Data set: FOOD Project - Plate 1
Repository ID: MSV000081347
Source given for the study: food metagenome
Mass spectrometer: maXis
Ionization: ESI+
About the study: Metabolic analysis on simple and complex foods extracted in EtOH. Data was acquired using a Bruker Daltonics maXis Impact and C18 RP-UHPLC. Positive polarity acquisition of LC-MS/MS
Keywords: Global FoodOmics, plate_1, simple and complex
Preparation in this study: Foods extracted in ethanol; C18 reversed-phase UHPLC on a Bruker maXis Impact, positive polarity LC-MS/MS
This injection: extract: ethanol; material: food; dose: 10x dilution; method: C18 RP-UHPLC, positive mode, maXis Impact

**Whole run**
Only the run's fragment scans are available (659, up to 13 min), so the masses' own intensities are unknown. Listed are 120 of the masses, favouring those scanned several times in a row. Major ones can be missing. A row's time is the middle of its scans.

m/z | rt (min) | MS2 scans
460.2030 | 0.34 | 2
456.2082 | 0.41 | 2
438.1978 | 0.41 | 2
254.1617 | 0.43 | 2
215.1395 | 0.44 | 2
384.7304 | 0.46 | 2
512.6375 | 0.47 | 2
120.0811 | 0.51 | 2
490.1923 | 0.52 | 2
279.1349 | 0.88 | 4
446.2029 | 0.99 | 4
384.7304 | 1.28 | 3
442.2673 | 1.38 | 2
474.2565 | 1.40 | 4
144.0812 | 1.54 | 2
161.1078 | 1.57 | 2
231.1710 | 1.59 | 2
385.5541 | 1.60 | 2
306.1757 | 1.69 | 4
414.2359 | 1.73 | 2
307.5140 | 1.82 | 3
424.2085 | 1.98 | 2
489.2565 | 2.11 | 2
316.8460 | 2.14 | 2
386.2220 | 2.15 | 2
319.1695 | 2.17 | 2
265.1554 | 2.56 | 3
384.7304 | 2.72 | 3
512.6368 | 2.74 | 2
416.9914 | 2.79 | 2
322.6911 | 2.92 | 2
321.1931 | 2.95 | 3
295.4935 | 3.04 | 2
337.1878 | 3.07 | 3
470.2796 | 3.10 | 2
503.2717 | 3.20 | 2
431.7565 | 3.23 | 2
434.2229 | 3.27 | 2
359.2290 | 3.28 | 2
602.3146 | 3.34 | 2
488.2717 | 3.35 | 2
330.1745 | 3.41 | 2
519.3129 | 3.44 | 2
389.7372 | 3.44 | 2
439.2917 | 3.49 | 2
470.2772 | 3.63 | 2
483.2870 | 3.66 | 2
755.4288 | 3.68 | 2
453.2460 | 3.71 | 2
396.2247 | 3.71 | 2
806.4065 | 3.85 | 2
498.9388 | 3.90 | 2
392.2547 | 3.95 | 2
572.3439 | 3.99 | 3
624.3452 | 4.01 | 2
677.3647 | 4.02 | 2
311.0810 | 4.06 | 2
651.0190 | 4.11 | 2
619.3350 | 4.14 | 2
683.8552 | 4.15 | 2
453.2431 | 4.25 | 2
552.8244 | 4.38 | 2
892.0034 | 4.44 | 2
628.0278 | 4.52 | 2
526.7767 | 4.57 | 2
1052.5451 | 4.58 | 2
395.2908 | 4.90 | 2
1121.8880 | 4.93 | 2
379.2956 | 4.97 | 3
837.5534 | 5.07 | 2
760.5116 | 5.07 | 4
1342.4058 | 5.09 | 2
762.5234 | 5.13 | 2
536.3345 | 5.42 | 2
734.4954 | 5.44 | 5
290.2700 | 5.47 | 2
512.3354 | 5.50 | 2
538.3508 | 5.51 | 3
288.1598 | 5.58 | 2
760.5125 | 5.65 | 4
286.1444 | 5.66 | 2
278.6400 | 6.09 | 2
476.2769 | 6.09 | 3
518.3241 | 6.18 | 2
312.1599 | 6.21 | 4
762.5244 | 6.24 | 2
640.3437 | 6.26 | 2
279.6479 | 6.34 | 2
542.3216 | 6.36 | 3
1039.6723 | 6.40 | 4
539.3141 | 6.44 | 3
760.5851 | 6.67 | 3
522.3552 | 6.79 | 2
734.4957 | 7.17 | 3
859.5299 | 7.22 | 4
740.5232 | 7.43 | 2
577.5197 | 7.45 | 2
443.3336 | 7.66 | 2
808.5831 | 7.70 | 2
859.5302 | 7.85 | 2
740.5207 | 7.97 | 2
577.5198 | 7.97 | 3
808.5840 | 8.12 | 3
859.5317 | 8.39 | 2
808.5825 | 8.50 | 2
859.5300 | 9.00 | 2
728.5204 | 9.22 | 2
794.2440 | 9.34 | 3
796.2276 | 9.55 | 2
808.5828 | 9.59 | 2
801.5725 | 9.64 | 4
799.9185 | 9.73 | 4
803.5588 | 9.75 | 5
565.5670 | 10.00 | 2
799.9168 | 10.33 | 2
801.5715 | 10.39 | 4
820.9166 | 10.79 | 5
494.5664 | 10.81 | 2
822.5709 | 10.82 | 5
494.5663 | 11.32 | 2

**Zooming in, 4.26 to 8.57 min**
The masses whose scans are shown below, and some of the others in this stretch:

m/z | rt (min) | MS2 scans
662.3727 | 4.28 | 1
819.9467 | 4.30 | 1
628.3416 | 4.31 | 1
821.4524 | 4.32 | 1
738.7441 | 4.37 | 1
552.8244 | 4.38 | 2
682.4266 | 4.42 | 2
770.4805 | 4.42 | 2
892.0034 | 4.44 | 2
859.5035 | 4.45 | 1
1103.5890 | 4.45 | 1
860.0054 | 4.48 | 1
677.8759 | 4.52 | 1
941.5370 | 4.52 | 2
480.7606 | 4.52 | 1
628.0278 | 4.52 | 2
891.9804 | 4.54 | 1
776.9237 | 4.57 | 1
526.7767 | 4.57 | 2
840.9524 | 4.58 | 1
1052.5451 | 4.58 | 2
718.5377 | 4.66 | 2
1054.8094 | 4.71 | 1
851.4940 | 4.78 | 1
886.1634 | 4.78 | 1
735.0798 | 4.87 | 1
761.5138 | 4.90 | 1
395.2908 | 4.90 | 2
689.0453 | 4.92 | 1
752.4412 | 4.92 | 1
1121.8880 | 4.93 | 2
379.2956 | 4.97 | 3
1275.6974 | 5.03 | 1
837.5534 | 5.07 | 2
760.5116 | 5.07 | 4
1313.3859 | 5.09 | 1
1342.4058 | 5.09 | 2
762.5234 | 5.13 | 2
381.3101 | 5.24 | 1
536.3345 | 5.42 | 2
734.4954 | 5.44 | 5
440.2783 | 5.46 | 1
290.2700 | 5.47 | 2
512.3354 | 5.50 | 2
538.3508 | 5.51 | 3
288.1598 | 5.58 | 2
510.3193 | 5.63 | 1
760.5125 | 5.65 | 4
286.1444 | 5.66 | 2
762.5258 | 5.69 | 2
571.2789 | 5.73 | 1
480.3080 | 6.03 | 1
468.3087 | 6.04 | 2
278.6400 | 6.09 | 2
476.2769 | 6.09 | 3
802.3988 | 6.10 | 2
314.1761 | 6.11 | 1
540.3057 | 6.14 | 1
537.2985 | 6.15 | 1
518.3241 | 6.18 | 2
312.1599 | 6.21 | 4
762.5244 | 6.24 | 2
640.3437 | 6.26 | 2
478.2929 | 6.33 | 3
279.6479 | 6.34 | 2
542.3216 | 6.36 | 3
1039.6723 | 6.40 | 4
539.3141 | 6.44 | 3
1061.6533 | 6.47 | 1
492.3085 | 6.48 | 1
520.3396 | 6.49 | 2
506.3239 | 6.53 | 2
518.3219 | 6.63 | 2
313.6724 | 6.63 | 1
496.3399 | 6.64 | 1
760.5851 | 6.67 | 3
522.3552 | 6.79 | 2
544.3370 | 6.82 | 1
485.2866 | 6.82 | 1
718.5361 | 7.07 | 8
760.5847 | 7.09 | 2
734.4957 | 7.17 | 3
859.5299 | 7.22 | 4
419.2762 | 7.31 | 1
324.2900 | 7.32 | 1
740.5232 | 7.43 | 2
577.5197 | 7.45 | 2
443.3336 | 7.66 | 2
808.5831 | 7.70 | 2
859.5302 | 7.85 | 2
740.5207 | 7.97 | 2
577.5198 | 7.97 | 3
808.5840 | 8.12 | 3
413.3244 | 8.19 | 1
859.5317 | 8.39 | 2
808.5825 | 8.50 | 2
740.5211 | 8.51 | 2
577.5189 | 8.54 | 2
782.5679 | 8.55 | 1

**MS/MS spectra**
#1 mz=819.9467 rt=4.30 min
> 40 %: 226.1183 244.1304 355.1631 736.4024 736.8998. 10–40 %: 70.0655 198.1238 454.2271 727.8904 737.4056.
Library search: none. Formula: undetermined. Low-mass fragments fit 70.0655 C4H8N+. Often a marker: 70.0655 (proline immonium); isomers are possible.

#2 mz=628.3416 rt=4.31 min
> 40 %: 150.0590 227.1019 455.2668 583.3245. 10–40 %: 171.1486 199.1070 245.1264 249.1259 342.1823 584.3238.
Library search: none. Formula: undetermined.

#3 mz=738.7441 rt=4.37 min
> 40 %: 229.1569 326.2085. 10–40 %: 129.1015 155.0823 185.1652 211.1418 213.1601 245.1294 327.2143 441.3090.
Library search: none. Formula: undetermined.

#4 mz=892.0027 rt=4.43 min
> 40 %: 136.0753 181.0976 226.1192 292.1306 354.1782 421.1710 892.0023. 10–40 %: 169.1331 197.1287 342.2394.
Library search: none. Formula: undetermined.

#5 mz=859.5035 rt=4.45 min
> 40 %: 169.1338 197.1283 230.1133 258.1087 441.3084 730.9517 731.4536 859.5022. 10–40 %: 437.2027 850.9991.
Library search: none. Formula: undetermined.

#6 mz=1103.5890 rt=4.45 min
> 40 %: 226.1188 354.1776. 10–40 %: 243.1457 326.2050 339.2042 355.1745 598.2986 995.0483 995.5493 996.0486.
Best ion formula, uncertain: C54H79N12O13+.
Peaks: 243.1457 C10H19N4O3+ | 226.1188 C10H16N3O3+

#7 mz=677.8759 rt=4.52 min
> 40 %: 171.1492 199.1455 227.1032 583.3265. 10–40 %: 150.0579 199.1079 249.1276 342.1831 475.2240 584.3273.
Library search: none. Formula: undetermined.

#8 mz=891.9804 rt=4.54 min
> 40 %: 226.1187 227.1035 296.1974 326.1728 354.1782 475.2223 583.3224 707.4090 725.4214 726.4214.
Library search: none. Formula: undetermined.

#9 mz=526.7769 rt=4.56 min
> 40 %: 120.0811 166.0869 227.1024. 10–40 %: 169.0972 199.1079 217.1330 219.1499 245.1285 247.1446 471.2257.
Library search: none. Formula: undetermined. Low-mass fragments fit 120.0811 C8H10N+. Often a marker: 120.0811 (phenylalanine immonium); isomers are possible.

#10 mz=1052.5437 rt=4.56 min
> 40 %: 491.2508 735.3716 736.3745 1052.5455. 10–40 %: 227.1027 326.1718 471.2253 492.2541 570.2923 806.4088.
[M+H]+ of C55H73N9O12; a weak lead is CC(NC(=O)C(NC(=O)C(N)Cc1ccccc1)C(C)C)C(=O)N1CCCC1C(=O)NC(Cc1ccccc1)C(=O)N1CCCC1C(=O)NC(CCC(=O)O)C(=O)NC(C(=O)NC(Cc1ccccc1)C(=O)O)C(C)C or something close to it. Likely class: Carboxylic acids and derivatives.
Peaks: 1052.5455 precursor | 227.1027 C10H15N2O4+

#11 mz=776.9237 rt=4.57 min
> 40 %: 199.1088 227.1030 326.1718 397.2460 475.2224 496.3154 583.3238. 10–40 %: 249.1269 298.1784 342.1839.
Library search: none. Formula: undetermined.

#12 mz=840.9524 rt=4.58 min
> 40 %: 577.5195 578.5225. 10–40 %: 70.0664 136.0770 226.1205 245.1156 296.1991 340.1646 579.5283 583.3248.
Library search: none. Formula: undetermined. Low-mass fragments fit 136.0770 C8H10NO+.

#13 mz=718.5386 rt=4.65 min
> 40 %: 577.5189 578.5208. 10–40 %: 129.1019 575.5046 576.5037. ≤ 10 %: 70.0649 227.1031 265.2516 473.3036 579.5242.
PE 34:1, C39H76NO8P, [M+H]+; phosphatidylethanolamine by its class-specific fragments.
Peaks: 577.5189 C37H69O4+ | 575.5046 C37H67O4+ | 473.3036 C25H46O6P+ | 265.2516 C18H33O+ | 70.0649 C4H8N+

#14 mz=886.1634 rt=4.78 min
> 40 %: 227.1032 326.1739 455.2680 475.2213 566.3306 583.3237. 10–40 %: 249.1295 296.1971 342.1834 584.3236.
Best ion formula, uncertain: C29H43N7O17P3S+.
Possible structures for C29H42N7O17P3S [M+H]+ (probability): Phenylacetyl-CoA, CC(C)(COP(=O)(O)OP(=O)(O)OCC1OC(n2cnc3c(N)ncnc32)C(O)C1OP(=O)(O)O)C(O)C(=O)NCCC(=O)NCCSC(=O)Cc1ccccc1 0.47 | none of these 0.53

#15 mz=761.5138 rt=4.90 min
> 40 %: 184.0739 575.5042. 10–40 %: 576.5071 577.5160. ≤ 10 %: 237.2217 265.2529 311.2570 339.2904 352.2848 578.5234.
Probably PS 34:2, C40H74NO10P, as [M+H]+. The selected precursor is its M+1 isotope peak.

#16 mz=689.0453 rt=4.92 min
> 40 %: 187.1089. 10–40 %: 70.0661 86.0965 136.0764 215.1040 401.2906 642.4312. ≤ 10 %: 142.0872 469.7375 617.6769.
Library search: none. Formula: undetermined. Low-mass fragments fit 142.0872 C7H12NO2+, 136.0764 C8H10NO+, 86.0965 C5H12N+, 70.0661 C4H8N+. Often a marker: 136.0764 (tyrosine immonium); isomers are possible.

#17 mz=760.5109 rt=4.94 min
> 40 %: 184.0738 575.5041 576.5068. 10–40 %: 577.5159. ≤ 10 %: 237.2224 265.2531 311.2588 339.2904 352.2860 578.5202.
[M+H]+ of PS 34:2, C40H74NO10P (rule-based lipid annotation).
Peaks: 575.5041 C37H67O4+ | 352.2860 C21H38NO3+ | 339.2904 C21H39O3+ | 311.2588 C19H35O3+ | 265.2531 C18H33O+ | 237.2224 C16H29O+

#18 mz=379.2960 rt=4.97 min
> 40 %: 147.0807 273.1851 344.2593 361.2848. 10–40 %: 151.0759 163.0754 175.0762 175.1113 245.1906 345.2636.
C22H39N2O3+; most likely C22H38N2O3 as [M+H]+. No structure assigned.
Peaks: 361.2848 C22H37N2O2+ (loss of H2O) | 344.2593 C22H34NO2+ (loss of H2O + NH3) | 245.1906 C17H25O+ | 175.1113 C12H15O+ | 175.0762 C11H11O2+ | 163.0754 C10H11O2+ | 151.0759 C9H11O2+ | 147.0807 C10H11O+

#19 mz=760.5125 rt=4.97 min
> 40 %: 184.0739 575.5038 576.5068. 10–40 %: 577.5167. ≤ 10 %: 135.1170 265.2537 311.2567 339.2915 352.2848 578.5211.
Lipid: PS 34:2 (C40H74NO10P, [M+H]+). Sum composition; the individual chains are not resolved.
Peaks: 577.5167 C37H69O4+ | 575.5038 C37H67O4+ | 352.2848 C21H38NO3+ | 339.2915 C21H39O3+ | 265.2537 C18H33O+ | 135.1170 C10H15+

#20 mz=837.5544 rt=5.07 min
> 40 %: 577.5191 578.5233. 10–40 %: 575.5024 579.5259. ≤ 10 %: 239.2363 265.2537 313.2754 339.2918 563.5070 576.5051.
C43H82O13P+; most likely C43H81O13P as [M+H]+. No structure assigned. Likely class: Glycerophospholipids.
Peaks: 577.5191 C37H69O4+ | 575.5024 C37H67O4+ | 265.2537 C18H33O+ | 239.2363 C16H31O+

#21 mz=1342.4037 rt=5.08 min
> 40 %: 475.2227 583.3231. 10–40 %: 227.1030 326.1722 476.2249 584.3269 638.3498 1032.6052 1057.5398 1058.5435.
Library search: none. Formula: undetermined.

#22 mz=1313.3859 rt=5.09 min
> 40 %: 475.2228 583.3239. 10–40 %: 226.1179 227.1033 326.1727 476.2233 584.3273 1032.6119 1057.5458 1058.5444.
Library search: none. Formula: undetermined.

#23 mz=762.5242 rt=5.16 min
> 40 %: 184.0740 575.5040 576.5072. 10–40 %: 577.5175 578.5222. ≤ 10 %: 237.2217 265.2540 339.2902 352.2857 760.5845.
C40H77NO10P+; most likely C40H76NO10P as [M+H]+. No structure assigned. Likely class: Glycerophospholipids.
Peaks: 577.5175 C37H69O4+ | 575.5040 C37H67O4+ | 352.2857 C21H38NO3+ | 339.2902 C21H39O3+ | 265.2540 C18H33O+ | 237.2217 C16H29O+ | 184.0740 C5H15NO4P+

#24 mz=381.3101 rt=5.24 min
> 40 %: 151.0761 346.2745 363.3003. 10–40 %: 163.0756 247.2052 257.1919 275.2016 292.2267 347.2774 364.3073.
Best ion formula, uncertain: C22H41N2O3+.
Peaks: 364.3073 C22H40N2O2+• | 363.3003 C22H39N2O2+ (loss of H2O) | 346.2745 C22H36NO2+ (loss of H2O + NH3) | 292.2267 C18H30NO2+ (loss of C4H11NO) | 247.2052 C17H27O+ | 163.0756 C10H11O2+ | 151.0761 C9H11O2+

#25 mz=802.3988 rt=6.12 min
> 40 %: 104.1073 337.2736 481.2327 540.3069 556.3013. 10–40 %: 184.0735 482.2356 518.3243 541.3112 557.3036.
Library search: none. Formula: undetermined. Low-mass fragments fit 104.1073 C5H14NO+. Often a marker: 104.1073 (choline); isomers are possible.

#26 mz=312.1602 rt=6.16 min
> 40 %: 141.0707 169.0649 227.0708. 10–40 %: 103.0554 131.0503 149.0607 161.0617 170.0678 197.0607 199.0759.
[M+H]+ of C19H21NO3; best candidate, uncertain: Piperettine, O=C(C=CC=CC=Cc1ccc2c(c1)OCO2)N1CCCCC1. Likely class: Benzodioxoles.
Possible structures for C19H21NO3 [M+H]+ (probability): Piperettine, O=C(C=CC=CC=Cc1ccc2c(c1)OCO2)N1CCCCC1 0.67 | none of these 0.33
Peaks: 227.0708 C14H11O3+ (loss of C5H11N) | 199.0759 C13H11O2+ | 197.0607 C13H9O2+ | 169.0649 C12H9O+ | 149.0607 C9H9O2+ | 141.0707 C11H9+ | 131.0503 C9H7O+ | 103.0554 C8H7+

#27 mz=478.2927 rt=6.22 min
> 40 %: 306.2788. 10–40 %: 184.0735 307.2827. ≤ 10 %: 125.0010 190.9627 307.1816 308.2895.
[M+H]+ of C23H44NO7P; a weak lead is GP-NAE 18:2, CCCCCC=CCC=CCCCCCCCC(=O)NCCOP(=O)(O)OCC(O)CO or something close to it. Likely class: Glycerophospholipids.
Peaks: 306.2788 C20H36NO+ | 184.0735 C5H15NO4P+

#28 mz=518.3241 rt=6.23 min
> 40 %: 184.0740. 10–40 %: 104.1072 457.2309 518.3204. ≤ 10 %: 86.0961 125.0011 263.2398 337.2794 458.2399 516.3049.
Probably LPC 18:3, C26H48NO7P, as [M+H]+.
Peaks: 518.3204 precursor | 184.0740 C5H15NO4P+ | 125.0011 C2H6O4P+ | 104.1072 C5H14NO+ | 86.0961 C5H12N+

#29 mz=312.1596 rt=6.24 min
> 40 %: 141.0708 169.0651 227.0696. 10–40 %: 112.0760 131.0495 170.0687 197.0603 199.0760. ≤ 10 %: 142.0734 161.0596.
[M+H]+ of C19H21NO3, probably Piperettine, O=C(C=CC=CC=Cc1ccc2c(c1)OCO2)N1CCCCC1. Likely class: Benzodioxoles.
Possible structures for C19H21NO3 [M+H]+ (probability): Piperettine, O=C(C=CC=CC=Cc1ccc2c(c1)OCO2)N1CCCCC1 0.71 | none of these 0.29
Peaks: 227.0696 C14H11O3+ (loss of C5H11N) | 199.0760 C13H11O2+ | 197.0603 C13H9O2+ | 169.0651 C12H9O+ | 161.0596 C10H9O2+ | 141.0708 C11H9+ | 131.0495 C9H7O+ | 112.0760 C6H10NO+

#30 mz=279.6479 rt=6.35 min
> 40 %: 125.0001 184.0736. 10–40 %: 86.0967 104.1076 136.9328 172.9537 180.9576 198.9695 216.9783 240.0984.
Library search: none. Formula: undetermined.

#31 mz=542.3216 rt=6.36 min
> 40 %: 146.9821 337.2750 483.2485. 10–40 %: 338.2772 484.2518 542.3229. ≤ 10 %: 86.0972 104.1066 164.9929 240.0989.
C26H50NNaO7P+; most likely C26H50NO7P as [M+Na]+. No structure assigned. Likely class: Glycerophospholipids.
Peaks: 542.3229 precursor | 483.2485 C23H41NaO7P+ (loss of C3H9N) | 337.2750 C21H37O3+ | 164.9929 C2H7NaO5P+ | 146.9821 C2H5NaO4P+ | 104.1066 C5H14NO+ | 86.0972 C5H12N+

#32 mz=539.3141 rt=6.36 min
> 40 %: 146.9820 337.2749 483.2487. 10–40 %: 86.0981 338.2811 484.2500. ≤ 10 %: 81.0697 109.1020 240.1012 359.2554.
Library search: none. Formula: undetermined. Low-mass fragments fit 109.1020 C8H13+, 81.0697 C6H9+.

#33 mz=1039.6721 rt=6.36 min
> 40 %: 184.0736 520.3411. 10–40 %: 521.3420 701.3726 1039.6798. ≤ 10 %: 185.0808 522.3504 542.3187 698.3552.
Comes out with scan 31, and together they fit one molecule, C26H50NO7P, as [M+Na]+ there and [2M+H]+ here. So this ion is probably C52H101N2O14P2+.
Peaks: 1039.6798 precursor | 185.0808 C9H13O4+ | 184.0736 C5H15NO4P+

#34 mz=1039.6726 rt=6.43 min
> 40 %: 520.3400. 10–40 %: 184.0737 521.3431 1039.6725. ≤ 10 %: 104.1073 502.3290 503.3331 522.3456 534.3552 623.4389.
Elutes with scan 31, and together they fit one molecule, C26H50NO7P, as [M+Na]+ there and [2M+H]+ here. That would make the ion C52H101N2O14P2+.

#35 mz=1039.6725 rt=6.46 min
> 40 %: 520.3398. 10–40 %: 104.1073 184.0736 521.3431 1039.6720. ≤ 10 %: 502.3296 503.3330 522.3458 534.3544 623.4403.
Appears at about the same time as scan 31, and together they fit one molecule, C26H50NO7P, as [M+Na]+ there and [2M+H]+ here. The ion is then C52H101N2O14P2+.

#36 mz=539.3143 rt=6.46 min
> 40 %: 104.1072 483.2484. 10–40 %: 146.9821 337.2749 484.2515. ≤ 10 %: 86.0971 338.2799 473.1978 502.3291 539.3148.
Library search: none. Formula: undetermined. Low-mass fragments fit 104.1072 C5H14NO+, 86.0971 C5H12N+. Often a marker: 104.1072 (choline); isomers are possible.

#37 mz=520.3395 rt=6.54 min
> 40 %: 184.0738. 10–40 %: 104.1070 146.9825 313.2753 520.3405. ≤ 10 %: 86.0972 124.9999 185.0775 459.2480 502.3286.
Tentatively the lipid LPC 18:2 (C26H50NO7P, [M+H]+).
Peaks: 520.3405 precursor | 502.3286 C26H49NO6P+ (loss of H2O) | 313.2753 C19H37O3+ | 184.0738 C5H15NO4P+ | 124.9999 C2H6O4P+ | 104.1070 C5H14NO+ | 86.0972 C5H12N+

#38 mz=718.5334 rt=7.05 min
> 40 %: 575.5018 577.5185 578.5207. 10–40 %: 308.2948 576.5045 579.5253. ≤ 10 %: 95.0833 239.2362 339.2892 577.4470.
C39H77NO8P+; most likely C39H76NO8P as [M+H]+. No structure assigned. Likely class: Glycerophospholipids. This scan alone may not settle the call.
Peaks: 577.5185 C37H69O4+ | 575.5018 C37H67O4+ | 339.2892 C21H39O3+ | 308.2948 C20H38NO+ | 239.2362 C16H31O+

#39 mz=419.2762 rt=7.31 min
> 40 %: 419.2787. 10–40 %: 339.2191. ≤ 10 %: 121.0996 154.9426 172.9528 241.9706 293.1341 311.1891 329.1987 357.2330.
Best ion formula, uncertain: C23H40NaO5+. Another ion of the same compound would help confirm this.

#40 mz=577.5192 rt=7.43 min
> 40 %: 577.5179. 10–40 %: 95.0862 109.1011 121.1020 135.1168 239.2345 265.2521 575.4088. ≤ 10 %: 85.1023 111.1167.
The ion is C37H69O4+. Likely class: Glycerolipids.
Peaks: 577.5179 precursor | 265.2521 C18H33O+ | 135.1168 C10H15+ | 121.1020 C9H13+ | 111.1167 C8H15+ | 109.1011 C8H13+ | 95.0862 C7H11+ | 85.1023 C6H13+

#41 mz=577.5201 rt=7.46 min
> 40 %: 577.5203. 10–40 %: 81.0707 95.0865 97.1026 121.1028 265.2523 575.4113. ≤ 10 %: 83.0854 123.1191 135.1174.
The ion is C37H69O4+. Likely class: Glycerolipids.
Peaks: 577.5203 precursor | 265.2523 C18H33O+ | 135.1174 C10H15+ | 95.0865 C7H11+ | 83.0854 C6H11+ | 81.0707 C6H9+

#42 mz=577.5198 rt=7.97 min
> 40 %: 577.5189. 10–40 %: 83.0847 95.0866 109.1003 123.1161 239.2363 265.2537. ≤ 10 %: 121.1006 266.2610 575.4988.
Best ion formula, uncertain: C37H69O4+.
Peaks: 577.5189 precursor | 265.2537 C18H33O+ | 239.2363 C16H31O+ | 123.1161 C9H15+ | 121.1006 C9H13+ | 95.0866 C7H11+ | 83.0847 C6H11+

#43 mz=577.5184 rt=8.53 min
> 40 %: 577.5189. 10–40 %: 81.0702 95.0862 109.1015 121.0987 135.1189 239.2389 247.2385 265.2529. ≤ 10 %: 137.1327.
Best ion formula, uncertain: C37H69O4+.
Peaks: 577.5189 precursor | 265.2529 C18H33O+ | 239.2389 C16H31O+ | 137.1327 C10H17+ | 109.1015 C8H13+ | 95.0862 C7H11+ | 81.0702 C6H9+

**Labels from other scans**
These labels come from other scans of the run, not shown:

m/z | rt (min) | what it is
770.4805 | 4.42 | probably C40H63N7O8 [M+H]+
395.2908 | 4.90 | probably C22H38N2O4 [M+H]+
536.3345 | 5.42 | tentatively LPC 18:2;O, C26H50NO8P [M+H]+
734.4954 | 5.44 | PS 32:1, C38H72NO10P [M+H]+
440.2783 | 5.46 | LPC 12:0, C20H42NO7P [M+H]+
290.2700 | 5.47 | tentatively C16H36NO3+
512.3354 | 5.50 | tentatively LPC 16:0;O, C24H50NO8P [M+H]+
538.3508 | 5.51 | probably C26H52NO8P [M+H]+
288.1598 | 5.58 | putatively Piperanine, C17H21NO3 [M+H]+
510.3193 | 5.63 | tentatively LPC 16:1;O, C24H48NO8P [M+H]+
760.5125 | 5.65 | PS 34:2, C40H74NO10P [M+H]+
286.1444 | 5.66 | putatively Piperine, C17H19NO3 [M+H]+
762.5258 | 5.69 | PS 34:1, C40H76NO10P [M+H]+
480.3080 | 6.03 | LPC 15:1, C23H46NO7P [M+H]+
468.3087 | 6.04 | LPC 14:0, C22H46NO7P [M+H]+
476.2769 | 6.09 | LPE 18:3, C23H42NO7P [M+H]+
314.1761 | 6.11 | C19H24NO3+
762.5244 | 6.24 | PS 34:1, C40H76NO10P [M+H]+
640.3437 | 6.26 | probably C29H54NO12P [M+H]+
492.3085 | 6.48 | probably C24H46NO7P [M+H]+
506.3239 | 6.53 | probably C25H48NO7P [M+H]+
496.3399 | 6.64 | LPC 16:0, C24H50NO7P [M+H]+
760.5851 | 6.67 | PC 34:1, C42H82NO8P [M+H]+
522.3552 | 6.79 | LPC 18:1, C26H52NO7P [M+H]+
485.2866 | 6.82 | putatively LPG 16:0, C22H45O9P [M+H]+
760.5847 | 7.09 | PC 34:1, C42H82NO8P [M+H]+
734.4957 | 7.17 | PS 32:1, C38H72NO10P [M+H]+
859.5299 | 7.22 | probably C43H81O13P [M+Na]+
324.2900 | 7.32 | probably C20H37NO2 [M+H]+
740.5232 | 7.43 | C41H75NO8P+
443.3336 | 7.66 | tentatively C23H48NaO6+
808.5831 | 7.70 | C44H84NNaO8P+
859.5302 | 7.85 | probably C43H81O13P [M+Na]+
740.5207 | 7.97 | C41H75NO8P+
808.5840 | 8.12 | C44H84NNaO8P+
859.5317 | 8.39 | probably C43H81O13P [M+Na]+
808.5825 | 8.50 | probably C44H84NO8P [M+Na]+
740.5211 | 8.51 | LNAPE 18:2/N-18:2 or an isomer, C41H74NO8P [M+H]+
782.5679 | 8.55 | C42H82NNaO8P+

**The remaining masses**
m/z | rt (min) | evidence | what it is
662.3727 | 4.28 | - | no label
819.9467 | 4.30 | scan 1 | no label
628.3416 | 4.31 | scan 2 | no label
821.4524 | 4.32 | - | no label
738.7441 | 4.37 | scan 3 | no label
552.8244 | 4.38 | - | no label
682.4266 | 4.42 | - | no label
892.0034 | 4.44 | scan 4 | no label
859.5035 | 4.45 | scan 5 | no label
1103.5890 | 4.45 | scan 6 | tentatively C54H79N12O13+
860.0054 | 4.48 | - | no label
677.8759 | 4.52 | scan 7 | no label
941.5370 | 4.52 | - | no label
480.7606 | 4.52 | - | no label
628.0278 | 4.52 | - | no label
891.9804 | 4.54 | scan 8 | no label
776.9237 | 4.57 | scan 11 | no label
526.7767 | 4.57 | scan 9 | no label
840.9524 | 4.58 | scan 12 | no label
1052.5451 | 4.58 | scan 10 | tentatively CC(NC(=O)C(NC(=O)C(N)Cc1ccccc1)C(C)C)C(=O)N1CCCC1C(=O)NC(Cc1ccccc1)C(=O)N1CCCC1C(=O)NC(CCC(=O)O)C(=O)NC(C(=O)NC(Cc1ccccc1)C(=O)O)C(C)C or an isomer, C55H73N9O12 [M+H]+
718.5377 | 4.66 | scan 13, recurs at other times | PE 34:1, C39H76NO8P [M+H]+ (perhaps background, or a peak's tail)
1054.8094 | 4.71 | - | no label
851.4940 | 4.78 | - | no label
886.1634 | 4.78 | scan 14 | tentatively C29H43N7O17P3S+
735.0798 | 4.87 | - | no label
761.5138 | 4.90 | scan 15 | perhaps an isotope peak of C40H75NO10P+
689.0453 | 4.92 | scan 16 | no label
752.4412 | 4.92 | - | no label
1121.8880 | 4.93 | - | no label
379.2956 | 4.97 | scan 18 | probably C22H38N2O3 [M+H]+
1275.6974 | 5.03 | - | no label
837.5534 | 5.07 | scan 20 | probably C43H81O13P [M+H]+
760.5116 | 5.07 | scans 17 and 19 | PS 34:2, C40H74NO10P [M+H]+
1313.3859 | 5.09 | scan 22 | no label
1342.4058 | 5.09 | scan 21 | no label
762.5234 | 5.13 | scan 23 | probably C40H76NO10P [M+H]+
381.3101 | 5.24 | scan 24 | tentatively C22H41N2O3+
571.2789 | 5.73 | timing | probably [2M+H]+ of the molecule that gives 286.1444 (putatively Piperine)
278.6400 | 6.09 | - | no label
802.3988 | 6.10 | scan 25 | no label
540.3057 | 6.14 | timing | probably [M+Na]+ of the molecule that gives 518.3241 (likely LPC 18:3)
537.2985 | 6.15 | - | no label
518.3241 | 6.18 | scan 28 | likely LPC 18:3, C26H48NO7P [M+H]+
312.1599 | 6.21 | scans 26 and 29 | likely Piperettine, C19H21NO3 [M+H]+
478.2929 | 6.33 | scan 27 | tentatively GP-NAE 18:2 or an isomer, C23H44NO7P [M+H]+
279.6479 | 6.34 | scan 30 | no label
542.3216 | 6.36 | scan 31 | probably C26H50NO7P [M+Na]+
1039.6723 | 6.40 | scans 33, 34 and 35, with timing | probably [2M+H]+ of the molecule that gives 542.3216 (C26H50NO7P)
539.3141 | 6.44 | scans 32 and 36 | no label
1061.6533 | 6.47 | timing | probably [2M+Na]+ of the molecule that gives 520.3396 (tentatively LPC 18:2)
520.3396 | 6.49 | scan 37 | tentatively LPC 18:2, C26H50NO7P [M+H]+
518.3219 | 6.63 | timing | probably [M+Na]+ of the molecule that gives 496.3399 (LPC 16:0)
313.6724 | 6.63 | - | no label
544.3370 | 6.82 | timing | probably [M+Na]+ of the molecule that gives 522.3552 (LPC 18:1)
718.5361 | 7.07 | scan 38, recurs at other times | probably C39H76NO8P [M+H]+ (perhaps background, or a peak's tail)
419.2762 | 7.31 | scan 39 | tentatively C23H40NaO5+
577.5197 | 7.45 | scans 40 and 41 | C37H69O4+
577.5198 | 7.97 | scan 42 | tentatively C37H69O4+
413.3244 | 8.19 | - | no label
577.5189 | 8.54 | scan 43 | tentatively C37H69O4+

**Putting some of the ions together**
- At 5.66 min, 2 masses probably come from one molecule, putatively Piperine (C17H19NO3): 286.1444 [M+H]+ and 571.2789 [2M+H]+.
- At 6.18 min, 2 masses probably come from one molecule, likely LPC 18:3 (C26H48NO7P): 518.3241 [M+H]+ and 540.3057 [M+Na]+.
- At 6.36 min, 2 masses probably come from one molecule, C26H50NO7P: 542.3216 [M+Na]+ and 1039.6723 [2M+H]+.
- At 6.49 min, 2 masses probably come from one molecule, tentatively LPC 18:2 (C26H50NO7P): 520.3396 [M+H]+ and 1061.6533 [2M+Na]+.
- At 6.64 min, 2 masses probably come from one molecule, LPC 16:0 (C24H50NO7P): 496.3399 [M+H]+ and 518.3219 [M+Na]+.
- At 6.79 min, 2 masses probably come from one molecule, LPC 18:1 (C26H52NO7P): 522.3552 [M+H]+ and 544.3370 [M+Na]+.